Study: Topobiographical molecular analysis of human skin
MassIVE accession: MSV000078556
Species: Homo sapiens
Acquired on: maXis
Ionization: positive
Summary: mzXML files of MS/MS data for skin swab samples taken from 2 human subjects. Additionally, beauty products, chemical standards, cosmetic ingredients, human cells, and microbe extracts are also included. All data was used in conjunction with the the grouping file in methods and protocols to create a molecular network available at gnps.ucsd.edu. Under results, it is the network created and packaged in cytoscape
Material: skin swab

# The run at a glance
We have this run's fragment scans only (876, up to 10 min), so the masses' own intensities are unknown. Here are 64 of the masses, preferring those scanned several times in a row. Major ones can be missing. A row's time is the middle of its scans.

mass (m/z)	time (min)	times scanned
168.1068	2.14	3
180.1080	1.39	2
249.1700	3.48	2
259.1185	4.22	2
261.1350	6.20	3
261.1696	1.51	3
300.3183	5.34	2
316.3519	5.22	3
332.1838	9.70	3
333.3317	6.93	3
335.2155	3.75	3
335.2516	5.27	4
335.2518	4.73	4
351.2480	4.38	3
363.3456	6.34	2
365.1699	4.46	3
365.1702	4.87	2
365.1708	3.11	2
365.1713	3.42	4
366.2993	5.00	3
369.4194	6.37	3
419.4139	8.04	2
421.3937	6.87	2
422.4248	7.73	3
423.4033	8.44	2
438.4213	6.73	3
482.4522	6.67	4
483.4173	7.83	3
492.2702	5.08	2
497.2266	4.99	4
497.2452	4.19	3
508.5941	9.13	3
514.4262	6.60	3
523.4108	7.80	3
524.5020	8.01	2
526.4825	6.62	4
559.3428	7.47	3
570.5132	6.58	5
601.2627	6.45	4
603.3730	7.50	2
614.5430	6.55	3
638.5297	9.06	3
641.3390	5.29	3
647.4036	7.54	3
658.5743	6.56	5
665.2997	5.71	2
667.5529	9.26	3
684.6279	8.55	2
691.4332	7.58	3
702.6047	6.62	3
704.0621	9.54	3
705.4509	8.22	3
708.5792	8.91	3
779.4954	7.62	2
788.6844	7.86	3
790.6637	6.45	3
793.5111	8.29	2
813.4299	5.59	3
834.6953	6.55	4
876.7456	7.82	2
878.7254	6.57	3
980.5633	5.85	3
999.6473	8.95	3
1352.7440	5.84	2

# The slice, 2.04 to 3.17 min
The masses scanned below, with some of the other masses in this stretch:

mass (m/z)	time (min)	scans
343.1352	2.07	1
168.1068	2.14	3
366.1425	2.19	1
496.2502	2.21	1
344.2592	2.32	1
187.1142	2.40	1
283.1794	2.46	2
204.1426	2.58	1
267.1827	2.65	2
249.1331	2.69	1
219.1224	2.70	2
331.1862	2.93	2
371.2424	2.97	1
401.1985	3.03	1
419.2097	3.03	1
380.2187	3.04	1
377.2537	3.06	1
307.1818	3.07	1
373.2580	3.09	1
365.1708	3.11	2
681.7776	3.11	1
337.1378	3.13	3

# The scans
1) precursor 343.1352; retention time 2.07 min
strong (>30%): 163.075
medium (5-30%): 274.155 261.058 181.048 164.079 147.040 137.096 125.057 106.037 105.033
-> Best ion formula, uncertain: C16H23O8+. This ion alone may not settle the call. Confidence 0.53.
Peak assignments: 261.058: C10H13O8+ | 181.048: C9H9O4+ | 163.075: C10H11O2+ | 137.096: C9H13O+ | 105.033: C7H5O+

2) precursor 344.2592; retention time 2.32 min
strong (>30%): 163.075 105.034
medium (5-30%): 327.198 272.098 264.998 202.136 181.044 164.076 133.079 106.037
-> Best ion formula, uncertain: C22H34NO2+. Confidence 0.80.
Peak assignments: 163.075: C10H11O2+ | 105.034: C7H5O+

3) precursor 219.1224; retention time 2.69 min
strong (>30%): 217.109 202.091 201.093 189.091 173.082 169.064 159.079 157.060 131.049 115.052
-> Composition C10H19O5+; not identified further. A better scan would help confirm this.

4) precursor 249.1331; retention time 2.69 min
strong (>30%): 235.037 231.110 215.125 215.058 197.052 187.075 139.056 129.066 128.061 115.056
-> Composition C11H21O6+; not identified further. A better scan would help confirm this.

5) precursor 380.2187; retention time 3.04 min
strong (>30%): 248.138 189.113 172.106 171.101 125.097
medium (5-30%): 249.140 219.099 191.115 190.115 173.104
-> Best ion formula, uncertain: C19H30N3O5+. A better scan would help confirm this. Confidence 0.79.
Peak assignments: 248.138: C13H18N3O2+ | 219.099: C13H15O3+ | 171.101: C9H15O3+ | 125.097: C8H13O+

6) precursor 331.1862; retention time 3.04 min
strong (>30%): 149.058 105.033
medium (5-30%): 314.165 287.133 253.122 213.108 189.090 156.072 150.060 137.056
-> Best ion formula, uncertain: C18H28NaO4+. This ion alone may not settle the call. Confidence 0.72.
Peak assignments: 213.108: C9H18NaO4+ | 189.090: C12H13O2+ | 137.056: C6H10NaO2+ | 105.033: C7H5O+

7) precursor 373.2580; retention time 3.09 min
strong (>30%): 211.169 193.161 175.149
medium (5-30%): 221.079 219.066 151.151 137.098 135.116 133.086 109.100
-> Best ion formula, uncertain: C20H37O6+. Confidence 0.58.
Peak assignments: 211.169: C13H23O2+ | 135.116: C10H15+ | 133.086: C6H13O3+ | 109.100: C8H13+

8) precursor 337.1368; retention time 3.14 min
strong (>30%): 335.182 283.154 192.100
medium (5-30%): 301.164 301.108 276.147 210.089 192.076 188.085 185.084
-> Best ion formula, uncertain: C19H22NaO4+. This ion alone may not settle the call.

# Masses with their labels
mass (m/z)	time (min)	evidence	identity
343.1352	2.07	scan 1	tentatively C16H23O8+
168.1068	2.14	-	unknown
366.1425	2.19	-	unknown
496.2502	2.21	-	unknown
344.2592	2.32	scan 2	tentatively C22H34NO2+
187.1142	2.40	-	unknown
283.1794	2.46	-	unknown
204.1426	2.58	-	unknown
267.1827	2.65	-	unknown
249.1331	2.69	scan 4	probably C11H21O6+
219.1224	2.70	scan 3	probably C10H19O5+
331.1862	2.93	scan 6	tentatively C18H28NaO4+
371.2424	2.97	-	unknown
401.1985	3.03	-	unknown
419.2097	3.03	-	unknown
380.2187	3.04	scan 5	tentatively C19H30N3O5+
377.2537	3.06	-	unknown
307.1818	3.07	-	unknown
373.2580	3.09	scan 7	tentatively C20H37O6+
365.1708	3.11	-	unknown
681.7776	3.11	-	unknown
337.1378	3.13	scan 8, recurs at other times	tentatively C19H22NaO4+ (perhaps background, or a peak's tail)